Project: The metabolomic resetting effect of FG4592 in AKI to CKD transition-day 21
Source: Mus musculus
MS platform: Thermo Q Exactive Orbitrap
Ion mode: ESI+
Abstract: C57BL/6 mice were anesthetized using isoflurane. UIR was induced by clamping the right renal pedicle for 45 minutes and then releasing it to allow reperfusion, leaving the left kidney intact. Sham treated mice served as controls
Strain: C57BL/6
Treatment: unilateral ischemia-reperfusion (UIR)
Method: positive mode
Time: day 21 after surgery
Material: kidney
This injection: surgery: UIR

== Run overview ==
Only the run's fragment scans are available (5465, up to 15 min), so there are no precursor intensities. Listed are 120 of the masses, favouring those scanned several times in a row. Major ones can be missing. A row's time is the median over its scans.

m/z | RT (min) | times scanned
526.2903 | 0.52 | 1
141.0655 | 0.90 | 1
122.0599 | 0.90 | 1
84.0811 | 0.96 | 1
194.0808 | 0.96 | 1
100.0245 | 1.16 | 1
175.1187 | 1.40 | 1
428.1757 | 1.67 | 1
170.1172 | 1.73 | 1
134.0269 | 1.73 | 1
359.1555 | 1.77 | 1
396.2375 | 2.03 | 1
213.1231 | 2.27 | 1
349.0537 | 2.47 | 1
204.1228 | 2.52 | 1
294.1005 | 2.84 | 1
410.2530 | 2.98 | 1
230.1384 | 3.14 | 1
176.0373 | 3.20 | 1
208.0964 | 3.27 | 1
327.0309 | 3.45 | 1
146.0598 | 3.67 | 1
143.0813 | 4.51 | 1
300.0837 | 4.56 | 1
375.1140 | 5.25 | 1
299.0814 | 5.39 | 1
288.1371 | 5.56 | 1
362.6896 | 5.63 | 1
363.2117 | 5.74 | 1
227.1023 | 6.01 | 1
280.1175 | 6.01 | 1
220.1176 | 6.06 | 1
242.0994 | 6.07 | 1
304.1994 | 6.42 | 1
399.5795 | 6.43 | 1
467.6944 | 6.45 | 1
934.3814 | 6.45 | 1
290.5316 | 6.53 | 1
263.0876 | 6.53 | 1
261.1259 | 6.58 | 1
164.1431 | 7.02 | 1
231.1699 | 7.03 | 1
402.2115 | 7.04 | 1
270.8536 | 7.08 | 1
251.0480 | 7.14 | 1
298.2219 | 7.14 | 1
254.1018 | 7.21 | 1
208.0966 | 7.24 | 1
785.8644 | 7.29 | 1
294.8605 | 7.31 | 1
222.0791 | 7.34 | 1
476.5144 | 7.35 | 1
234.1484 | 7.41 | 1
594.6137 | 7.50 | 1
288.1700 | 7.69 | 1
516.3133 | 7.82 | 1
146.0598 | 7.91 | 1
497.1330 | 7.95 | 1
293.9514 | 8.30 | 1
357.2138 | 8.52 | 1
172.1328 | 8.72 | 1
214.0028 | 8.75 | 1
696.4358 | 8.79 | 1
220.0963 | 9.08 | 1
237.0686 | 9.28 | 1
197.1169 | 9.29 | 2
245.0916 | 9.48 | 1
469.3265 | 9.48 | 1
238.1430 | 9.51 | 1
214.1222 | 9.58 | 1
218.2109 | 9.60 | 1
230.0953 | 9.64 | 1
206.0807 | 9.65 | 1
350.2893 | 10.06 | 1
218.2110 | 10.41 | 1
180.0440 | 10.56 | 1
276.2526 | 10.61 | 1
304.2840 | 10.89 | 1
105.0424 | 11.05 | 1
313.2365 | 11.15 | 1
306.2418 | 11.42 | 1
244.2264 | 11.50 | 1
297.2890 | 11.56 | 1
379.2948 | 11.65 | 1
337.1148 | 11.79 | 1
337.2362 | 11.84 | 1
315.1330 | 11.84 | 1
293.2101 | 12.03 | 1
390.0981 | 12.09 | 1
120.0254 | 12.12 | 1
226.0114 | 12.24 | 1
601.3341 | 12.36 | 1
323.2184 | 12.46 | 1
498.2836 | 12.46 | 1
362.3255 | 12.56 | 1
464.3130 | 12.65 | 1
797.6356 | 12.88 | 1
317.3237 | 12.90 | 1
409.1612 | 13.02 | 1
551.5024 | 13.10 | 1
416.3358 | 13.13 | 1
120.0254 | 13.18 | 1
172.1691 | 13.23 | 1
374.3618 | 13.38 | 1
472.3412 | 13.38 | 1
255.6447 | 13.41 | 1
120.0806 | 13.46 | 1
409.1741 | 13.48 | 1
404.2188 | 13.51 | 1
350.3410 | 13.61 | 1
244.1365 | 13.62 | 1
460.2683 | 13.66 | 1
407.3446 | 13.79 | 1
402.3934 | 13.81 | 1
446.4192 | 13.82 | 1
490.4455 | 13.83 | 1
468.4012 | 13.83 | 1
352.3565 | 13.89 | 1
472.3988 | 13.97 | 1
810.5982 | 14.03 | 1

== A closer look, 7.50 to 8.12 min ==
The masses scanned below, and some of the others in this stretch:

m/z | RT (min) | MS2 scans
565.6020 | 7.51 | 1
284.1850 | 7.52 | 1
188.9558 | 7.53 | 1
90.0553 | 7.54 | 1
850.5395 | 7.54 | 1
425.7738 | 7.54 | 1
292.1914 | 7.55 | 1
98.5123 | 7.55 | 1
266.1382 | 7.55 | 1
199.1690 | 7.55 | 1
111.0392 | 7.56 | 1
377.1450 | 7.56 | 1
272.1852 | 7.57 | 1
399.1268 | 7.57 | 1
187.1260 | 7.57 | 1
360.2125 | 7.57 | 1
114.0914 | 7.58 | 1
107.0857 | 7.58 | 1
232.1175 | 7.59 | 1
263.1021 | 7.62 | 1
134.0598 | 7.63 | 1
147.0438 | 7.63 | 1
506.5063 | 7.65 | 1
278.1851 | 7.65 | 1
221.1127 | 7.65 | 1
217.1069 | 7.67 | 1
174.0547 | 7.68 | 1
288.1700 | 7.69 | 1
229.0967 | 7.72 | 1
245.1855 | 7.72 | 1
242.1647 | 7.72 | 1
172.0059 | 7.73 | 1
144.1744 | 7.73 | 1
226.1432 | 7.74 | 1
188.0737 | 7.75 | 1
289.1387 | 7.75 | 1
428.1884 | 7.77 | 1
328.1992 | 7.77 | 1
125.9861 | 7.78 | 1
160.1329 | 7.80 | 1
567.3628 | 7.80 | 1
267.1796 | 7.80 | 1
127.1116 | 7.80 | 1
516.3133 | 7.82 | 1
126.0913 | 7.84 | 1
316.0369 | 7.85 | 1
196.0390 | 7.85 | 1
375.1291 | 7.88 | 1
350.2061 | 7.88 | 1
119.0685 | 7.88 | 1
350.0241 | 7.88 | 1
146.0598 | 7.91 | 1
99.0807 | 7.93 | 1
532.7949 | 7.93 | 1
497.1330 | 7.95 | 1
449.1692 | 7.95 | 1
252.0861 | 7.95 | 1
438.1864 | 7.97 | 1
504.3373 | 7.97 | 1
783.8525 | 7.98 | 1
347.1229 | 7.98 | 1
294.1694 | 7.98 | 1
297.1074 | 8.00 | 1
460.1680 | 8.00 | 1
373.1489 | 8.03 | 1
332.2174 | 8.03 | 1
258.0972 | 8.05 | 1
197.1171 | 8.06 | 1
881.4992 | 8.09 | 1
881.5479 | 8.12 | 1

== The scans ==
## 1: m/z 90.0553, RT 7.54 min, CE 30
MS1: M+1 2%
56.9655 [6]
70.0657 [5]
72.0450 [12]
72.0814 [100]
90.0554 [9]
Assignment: Ion formula C3H8NO2+; adduct and structure open. Some main peaks are unassigned, so the spectrum may be mixed.

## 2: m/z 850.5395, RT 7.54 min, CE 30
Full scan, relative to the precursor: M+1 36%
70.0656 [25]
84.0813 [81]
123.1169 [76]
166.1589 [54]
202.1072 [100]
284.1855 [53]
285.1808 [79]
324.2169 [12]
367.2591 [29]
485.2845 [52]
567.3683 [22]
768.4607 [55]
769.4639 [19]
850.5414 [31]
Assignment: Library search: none. No formula scored well. Low-mass fragments fit 166.1589 C11H20N+, 123.1169 C9H15+, 84.0813 C5H10N+, 70.0656 C4H8N+. Often a marker: 84.0813 (lysine or pipecolate immonium), 70.0656 (proline immonium); isomers are possible.

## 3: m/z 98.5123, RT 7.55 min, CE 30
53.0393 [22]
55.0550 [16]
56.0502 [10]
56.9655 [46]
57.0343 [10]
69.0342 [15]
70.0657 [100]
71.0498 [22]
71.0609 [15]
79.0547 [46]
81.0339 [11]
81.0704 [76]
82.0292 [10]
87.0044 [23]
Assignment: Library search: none. No formula scored well. The spectrum may be mixed.

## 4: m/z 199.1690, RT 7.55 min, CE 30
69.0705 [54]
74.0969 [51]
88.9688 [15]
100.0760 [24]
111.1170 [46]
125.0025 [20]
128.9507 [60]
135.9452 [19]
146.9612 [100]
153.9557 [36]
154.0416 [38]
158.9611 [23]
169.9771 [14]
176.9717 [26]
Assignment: Ion formula C12H23O2+; adduct and structure open. Some main peaks are unassigned, so the spectrum may be mixed. The spectrum may be mixed.

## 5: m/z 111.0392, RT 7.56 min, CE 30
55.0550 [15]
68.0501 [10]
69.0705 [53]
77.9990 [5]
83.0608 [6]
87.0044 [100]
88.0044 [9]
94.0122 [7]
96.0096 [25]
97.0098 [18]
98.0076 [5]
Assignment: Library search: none. No formula scored well. The spectrum may be mixed.

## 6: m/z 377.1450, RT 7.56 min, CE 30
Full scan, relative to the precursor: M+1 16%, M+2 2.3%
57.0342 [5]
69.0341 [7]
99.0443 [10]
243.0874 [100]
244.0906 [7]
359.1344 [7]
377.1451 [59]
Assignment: [M+H]+ of Riboflavin (C17H20N4O6); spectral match. Cc1cc2nc3c(=O)[nH]c(=O)nc-3n(CC(O)C(O)C(O)CO)c2cc1C.
Peaks: 377.1451 = C17H21N4O6+ (precursor) | 359.1344 = C17H19N4O5+ loss of H2O | 99.0443 = C5H7O2+ | 69.0341 = C4H5O+ | 57.0342 = C3H5O+

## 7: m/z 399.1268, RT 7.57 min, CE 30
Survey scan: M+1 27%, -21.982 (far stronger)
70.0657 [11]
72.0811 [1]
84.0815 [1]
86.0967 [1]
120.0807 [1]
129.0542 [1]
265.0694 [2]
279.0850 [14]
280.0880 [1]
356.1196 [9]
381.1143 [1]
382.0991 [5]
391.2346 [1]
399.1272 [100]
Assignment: Comes out with scan 6, and together they fit one molecule, C17H20N4O6, as [M+H]+ there and [M+Na]+ here. [M+Na]+ of C17H20N4O6; best candidate, uncertain: Riboflavin, Cc1cc2nc3c(=O)[nH]c(=O)nc-3n(CC(O)C(O)C(O)CO)c2cc1C. Likely class: Pteridines and derivatives.
Chance of each structure for C17H20N4O6 [M+Na]+: Riboflavin, Cc1cc2nc3c(=O)[nH]c(=O)nc-3n(CC(O)C(O)C(O)CO)c2cc1C 66% | Cc1cc2nc(-c3nnco3)c(=O)n(CC(O)C(O)C(O)CO)c2cc1C 11% | Cc1cc(CC(O)C(O)C(O)CO)c2nc3[nH]c(=O)[nH]c(=O)c3nc2c1C 10% | not listed 13%
Peaks: 399.1272 = C17H20N4NaO6+ (precursor) | 129.0542 = C6H9O3+ | 120.0807 = C8H10N+ | 86.0967 = C5H12N+ | 84.0815 = C5H10N+ | 72.0811 = C4H10N+ | 70.0657 = C4H8N+

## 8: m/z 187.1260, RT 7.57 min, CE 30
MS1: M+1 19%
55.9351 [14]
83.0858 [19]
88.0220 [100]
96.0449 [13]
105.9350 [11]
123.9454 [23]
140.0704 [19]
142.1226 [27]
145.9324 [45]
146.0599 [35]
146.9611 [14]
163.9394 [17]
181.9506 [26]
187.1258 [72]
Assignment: Ion formula probably C9H19N2S+. This spectrum alone may not be enough to confirm it. Some main peaks are unassigned, so the spectrum may be mixed.

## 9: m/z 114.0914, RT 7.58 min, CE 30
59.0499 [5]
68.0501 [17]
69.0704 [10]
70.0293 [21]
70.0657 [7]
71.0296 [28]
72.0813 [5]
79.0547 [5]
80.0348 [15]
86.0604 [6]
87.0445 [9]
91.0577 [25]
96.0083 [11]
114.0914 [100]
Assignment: C6H12NO+; most likely C6H11NO as [M+H]+. No structure assigned. The spectrum may be mixed.

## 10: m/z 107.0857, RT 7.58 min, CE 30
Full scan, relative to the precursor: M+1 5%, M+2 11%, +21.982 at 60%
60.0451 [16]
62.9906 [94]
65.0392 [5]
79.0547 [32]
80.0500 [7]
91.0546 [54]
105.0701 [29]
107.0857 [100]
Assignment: Ion formula C8H11+; adduct and structure open.

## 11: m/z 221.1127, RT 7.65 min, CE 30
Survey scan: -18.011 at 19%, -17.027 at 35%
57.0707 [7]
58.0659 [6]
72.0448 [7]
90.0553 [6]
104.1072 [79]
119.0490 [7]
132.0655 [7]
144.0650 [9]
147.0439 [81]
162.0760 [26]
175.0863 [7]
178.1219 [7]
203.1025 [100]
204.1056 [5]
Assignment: C8H17N2O5+; most likely C8H16N2O5 as [M+H]+. No structure assigned.
Chance of each structure for C8H16N2O5 [M+H]+: 5-amino-2-(2,3-dihydroxypropylamino)-5-oxopentanoic acid, NC(=O)CCC(NCC(O)CO)C(=O)O 8% | CC(NC(CCC(N)=O)C(=O)O)C(O)O 6% | not listed 86%
Peaks: 203.1025 = C8H15N2O4+ loss of H2O | 162.0760 = C6H12NO4+ loss of C2H5NO | 144.0650 = C6H10NO3+ loss of C2H7NO2 | 132.0655 = C5H10NO3+ loss of C3H7NO2 | 104.1072 = C5H14NO+ | 90.0553 = C3H8NO2+ | 72.0448 = C3H6NO+ | 58.0659 = C3H8N+ | 57.0707 = C4H9+

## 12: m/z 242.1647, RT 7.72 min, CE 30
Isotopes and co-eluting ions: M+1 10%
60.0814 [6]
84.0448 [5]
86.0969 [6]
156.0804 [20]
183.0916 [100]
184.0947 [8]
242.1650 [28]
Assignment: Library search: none. Candidate ion formulas, none certain: C15H20N3+, score 0.91. If right, neutral C15H19N3, [M+H]+. Under C15H20N3+: fragment formulas: 183.0916 C12H11N2+, 156.0804 C11H10N+, 86.0969 C5H12N+, 60.0814 C3H10N+. Neutral losses: C3H9N to 183.0916.

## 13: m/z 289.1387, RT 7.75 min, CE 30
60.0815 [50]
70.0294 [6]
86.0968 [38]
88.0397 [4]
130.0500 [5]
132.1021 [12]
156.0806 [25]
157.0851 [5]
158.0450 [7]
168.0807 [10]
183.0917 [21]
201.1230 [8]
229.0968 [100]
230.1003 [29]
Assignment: Ion formula C12H21N2O6+; adduct and structure open. This scan alone may not settle the call. The spectrum may be mixed.

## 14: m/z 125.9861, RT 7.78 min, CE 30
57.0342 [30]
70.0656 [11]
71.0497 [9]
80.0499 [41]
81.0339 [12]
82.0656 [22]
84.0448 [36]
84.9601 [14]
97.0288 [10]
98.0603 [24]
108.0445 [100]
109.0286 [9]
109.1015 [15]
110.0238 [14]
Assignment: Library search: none. No formula scored well. The spectrum may be mixed.

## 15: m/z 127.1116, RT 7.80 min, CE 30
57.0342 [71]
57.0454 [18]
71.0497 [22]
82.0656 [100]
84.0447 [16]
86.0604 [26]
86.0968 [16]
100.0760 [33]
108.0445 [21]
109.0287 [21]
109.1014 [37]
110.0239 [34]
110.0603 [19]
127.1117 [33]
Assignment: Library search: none. No formula scored well. Neutral losses: H2O to 109.1014. Low-mass fragments fit 109.1014 C8H13+, 86.0968 C5H12N+, 82.0656 C5H8N+, 71.0497 C4H7O+. Often a marker: 86.0968 (leucine or isoleucine immonium); isomers are possible. The spectrum may be mixed.

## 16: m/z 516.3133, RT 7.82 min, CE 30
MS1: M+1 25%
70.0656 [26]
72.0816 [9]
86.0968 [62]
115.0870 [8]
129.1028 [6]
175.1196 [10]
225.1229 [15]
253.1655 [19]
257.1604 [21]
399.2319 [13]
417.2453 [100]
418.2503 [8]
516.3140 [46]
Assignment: C22H42N7O7+; most likely C22H41N7O7 as [M+H]+. No structure assigned.
Peaks: 516.3140 = C22H42N7O7+ (precursor) | 417.2453 = C17H33N6O6+ loss of C5H9NO | 257.1604 = C11H21N4O3+ | 225.1229 = C11H17N2O3+ | 175.1196 = C6H15N4O2+ | 129.1028 = C6H13N2O+ | 115.0870 = C5H11N2O+ | 86.0968 = C5H12N+ | 72.0816 = C4H10N+ | 70.0656 = C4H8N+

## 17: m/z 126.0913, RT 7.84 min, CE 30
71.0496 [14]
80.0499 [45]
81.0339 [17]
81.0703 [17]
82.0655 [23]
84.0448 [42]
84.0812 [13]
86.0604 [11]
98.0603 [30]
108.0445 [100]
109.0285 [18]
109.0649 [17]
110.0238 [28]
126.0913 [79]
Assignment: C7H12NO+; most likely C7H11NO as [M+H]+. No structure assigned. The spectrum may be mixed.
Peaks: 126.0913 = C7H12NO+ (precursor) | 109.0649 = C7H9O+ loss of NH3 | 98.0603 = C5H8NO+ loss of C2H4 | 86.0604 = C4H8NO+ loss of C3H4 | 84.0812 = C5H10N+ loss of C2H2O | 84.0448 = C4H6NO+ loss of C3H6 | 82.0655 = C5H8N+ loss of C2H4O | 81.0703 = C6H9+ loss of CH3NO | 81.0339 = C5H5O+ loss of C2H7N | 80.0499 = C5H6N+ loss of C2H6O | 71.0496 = C4H7O+ loss of C3H5N

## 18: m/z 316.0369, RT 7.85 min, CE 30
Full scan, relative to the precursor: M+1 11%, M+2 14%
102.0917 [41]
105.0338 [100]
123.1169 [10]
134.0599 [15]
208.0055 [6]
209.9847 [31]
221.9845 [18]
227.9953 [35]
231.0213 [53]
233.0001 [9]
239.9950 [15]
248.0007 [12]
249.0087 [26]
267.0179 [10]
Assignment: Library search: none. No formula scored well. Low-mass fragments fit 102.0917 C5H12NO+.

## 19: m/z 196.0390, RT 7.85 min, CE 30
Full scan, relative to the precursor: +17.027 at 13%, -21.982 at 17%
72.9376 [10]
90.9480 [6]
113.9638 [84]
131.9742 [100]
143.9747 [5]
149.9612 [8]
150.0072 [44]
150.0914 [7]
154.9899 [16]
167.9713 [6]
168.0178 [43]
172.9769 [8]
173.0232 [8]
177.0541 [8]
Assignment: Reads as inorganic or metal-containing ion.

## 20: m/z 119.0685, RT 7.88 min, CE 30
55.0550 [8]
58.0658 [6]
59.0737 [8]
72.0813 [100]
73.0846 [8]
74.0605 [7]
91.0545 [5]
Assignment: Ion formula probably C8H8N+. What was isolated is the M+1 isotope of that ion. The spectrum may be mixed.

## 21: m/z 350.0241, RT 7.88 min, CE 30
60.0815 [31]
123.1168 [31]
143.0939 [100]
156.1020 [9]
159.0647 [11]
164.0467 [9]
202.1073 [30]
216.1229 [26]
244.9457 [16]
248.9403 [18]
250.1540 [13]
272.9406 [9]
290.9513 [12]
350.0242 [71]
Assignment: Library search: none. No formula scored well. Low-mass fragments fit 123.1168 C9H15+. The spectrum may be mixed.

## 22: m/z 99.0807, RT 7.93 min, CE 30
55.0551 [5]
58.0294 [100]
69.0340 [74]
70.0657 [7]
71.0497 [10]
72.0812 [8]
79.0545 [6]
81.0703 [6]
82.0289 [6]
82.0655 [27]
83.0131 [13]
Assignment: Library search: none. No formula scored well. Low-mass fragments fit 81.0703 C6H9+, 71.0497 C4H7O+, 70.0657 C4H8N+, 69.0340 C4H5O+. The spectrum may be mixed.

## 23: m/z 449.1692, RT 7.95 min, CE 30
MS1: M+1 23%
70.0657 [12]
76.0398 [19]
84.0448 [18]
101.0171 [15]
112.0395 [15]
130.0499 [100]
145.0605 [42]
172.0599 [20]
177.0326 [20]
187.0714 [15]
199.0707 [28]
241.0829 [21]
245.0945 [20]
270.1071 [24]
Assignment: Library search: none. Candidate ion formulas, none certain: C17H29N4O8S+, score 0.18. Low-mass fragments fit 145.0605 C5H9N2O3+, 130.0499 C5H8NO3+, 112.0395 C5H6NO2+, 84.0448 C4H6NO+, 76.0398 C2H6NO2+, 70.0657 C4H8N+. Often a marker: 84.0448 (glutamate or glutamine fragment); isomers are possible.

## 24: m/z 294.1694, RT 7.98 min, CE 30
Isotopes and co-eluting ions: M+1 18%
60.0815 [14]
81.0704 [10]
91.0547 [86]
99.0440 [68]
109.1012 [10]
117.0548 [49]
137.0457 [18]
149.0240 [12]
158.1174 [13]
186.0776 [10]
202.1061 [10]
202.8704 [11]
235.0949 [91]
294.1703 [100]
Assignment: Ion formula probably C16H24NO4+.
Peaks: 294.1703 = C16H24NO4+ (precursor) | 158.1174 = C8H16NO2+ | 149.0240 = C8H5O3+ | 117.0548 = C5H9O3+ | 109.1012 = C8H13+ | 99.0440 = C5H7O2+ | 91.0547 = C7H7+ | 81.0704 = C6H9+ | 60.0815 = C3H10N+

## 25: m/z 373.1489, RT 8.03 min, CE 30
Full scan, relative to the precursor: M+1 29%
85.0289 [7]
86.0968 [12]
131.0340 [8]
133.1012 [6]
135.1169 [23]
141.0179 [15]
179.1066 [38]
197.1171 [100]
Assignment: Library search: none. No formula scored well. Neutral losses: C6H8O6 to 197.1171. Low-mass fragments fit 135.1169 C10H15+, 133.1012 C10H13+, 131.0340 C5H7O4+, 86.0968 C5H12N+, 85.0289 C4H5O2+.

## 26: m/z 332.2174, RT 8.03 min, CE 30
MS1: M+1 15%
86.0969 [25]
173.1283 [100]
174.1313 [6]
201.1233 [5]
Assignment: C15H30N3O5+; most likely C15H29N3O5 as [M+H]+. No structure assigned.
Chance of each structure for C15H29N3O5 [M+H]+: Ser-Ile-Ile, CCC(C)C(NC(=O)C(NC(=O)C(N)CO)C(C)CC)C(=O)O 16% | Ser-Ile-Leu, CCC(C)C(NC(=O)C(N)CO)C(=O)NC(CC(C)C)C(=O)O 10% | Ser-Leu-Leu, CC(C)CC(NC(=O)C(CC(C)C)NC(=O)C(N)CO)C(=O)O 4% | Ser-Leu-Ile, CCC(C)C(NC(=O)C(CC(C)C)NC(=O)C(N)CO)C(=O)O 4% | not listed 66%
Peaks: 201.1233 = C9H17N2O3+ | 173.1283 = C8H17N2O2+ | 86.0969 = C5H12N+

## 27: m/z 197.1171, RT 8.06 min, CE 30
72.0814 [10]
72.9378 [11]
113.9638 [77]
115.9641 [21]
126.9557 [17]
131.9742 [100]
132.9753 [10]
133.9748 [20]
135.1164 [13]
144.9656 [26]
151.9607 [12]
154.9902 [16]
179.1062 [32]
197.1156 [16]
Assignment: C11H17O3+; most likely C11H16O3 as [M+H]+. No structure assigned. Some main peaks are unassigned, so the spectrum may be mixed. The spectrum may be mixed.

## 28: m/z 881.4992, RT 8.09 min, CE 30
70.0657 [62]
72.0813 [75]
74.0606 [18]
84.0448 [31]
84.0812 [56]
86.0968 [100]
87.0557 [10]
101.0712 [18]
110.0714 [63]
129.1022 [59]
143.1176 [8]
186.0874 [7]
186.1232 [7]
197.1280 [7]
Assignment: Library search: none. No formula scored well. Low-mass fragments fit 129.1022 C6H13N2O+, 110.0714 C5H8N3+, 101.0712 C4H9N2O+, 87.0557 C3H7N2O+, 86.0968 C5H12N+, 84.0812 C5H10N+, 84.0448 C4H6NO+, 74.0606 C3H8NO+, 72.0813 C4H10N+, 70.0657 C4H8N+. Often a marker: 110.0714 (histidine immonium), 86.0968 (leucine or isoleucine immonium), 84.0812 (lysine or pipecolate immonium); isomers are possible. The spectrum may be mixed.

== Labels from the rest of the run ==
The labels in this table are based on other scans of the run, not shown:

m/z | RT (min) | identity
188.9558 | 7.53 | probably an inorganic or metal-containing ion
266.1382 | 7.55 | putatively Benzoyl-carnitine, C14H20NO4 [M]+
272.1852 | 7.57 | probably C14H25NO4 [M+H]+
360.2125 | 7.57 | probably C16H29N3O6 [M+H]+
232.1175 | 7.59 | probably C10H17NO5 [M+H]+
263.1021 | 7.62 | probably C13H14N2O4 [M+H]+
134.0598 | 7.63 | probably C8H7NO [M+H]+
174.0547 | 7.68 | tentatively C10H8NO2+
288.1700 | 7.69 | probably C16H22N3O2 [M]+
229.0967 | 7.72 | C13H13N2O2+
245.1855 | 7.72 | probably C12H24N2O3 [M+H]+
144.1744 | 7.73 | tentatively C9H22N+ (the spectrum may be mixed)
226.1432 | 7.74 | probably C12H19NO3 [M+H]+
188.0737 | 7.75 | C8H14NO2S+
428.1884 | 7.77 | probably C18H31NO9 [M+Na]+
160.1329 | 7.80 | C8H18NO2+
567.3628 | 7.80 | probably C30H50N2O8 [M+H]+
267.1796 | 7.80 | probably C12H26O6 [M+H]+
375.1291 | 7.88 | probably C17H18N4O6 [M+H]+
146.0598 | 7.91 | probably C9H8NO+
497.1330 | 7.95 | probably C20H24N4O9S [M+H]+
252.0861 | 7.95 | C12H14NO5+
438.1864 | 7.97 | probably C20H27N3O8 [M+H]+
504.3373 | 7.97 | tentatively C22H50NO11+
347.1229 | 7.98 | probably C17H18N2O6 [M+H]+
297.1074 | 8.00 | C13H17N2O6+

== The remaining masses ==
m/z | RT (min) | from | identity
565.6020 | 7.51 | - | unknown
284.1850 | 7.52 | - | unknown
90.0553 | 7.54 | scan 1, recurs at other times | probably C3H8NO2+ (the spectrum may be mixed) (perhaps background, or a peak's tail)
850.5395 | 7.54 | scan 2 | unknown
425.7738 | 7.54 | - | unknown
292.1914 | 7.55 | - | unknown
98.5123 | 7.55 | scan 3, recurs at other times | unknown (perhaps background, or a peak's tail)
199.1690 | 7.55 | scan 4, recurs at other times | probably C12H23O2+ (the spectrum may be mixed) (perhaps background, or a peak's tail)
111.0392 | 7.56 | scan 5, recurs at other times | unknown (perhaps background, or a peak's tail)
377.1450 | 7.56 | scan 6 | putatively Riboflavin, C17H20N4O6 [M+H]+
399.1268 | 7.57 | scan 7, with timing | probably [M+Na]+ of the molecule that gives 377.1450 (putatively Riboflavin)
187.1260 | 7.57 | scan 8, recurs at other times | tentatively C9H19N2S+ (the spectrum may be mixed) (perhaps background, or a peak's tail)
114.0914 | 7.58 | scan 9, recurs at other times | probably C6H11NO [M+H]+ (the spectrum may be mixed) (perhaps background, or a peak's tail)
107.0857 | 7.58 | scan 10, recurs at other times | probably C8H11+ (perhaps background, or a peak's tail)
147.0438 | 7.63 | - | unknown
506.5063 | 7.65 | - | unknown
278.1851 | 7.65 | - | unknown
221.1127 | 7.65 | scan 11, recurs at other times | probably C8H16N2O5 [M+H]+ (perhaps background, or a peak's tail)
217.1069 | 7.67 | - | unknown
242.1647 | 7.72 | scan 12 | unknown
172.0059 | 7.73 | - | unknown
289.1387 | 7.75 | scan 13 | probably C12H21N2O6+ (the spectrum may be mixed)
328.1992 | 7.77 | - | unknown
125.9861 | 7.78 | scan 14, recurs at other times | unknown (perhaps background, or a peak's tail)
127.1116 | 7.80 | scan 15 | unknown
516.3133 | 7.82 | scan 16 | probably C22H41N7O7 [M+H]+
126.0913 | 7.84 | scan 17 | probably C7H11NO [M+H]+ (the spectrum may be mixed)
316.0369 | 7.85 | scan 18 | unknown
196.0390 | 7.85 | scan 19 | probably an inorganic or metal-containing ion
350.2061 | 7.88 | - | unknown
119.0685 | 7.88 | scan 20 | perhaps an isotope peak of C8H8N+
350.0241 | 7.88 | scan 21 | unknown
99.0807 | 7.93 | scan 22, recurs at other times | unknown (perhaps background, or a peak's tail)
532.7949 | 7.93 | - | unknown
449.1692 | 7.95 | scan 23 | unknown
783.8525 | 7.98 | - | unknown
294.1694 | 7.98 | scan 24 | tentatively C16H24NO4+
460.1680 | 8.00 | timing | probably [M+Na]+ of the molecule that gives 438.1864 (C20H27N3O8)
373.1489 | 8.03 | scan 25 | unknown
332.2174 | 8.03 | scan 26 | probably C15H29N3O5 [M+H]+
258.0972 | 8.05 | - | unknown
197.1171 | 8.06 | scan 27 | probably C11H16O3 [M+H]+ (the spectrum may be mixed)
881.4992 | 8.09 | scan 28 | unknown
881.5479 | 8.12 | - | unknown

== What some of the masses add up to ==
- At 7.56 min, 2 masses probably come from one molecule, putatively Riboflavin (C17H20N4O6): 377.1450 [M+H]+ and 399.1268 [M+Na]+.
- At 7.97 min, 2 masses probably come from one molecule, C20H27N3O8: 438.1864 [M+H]+ and 460.1680 [M+Na]+.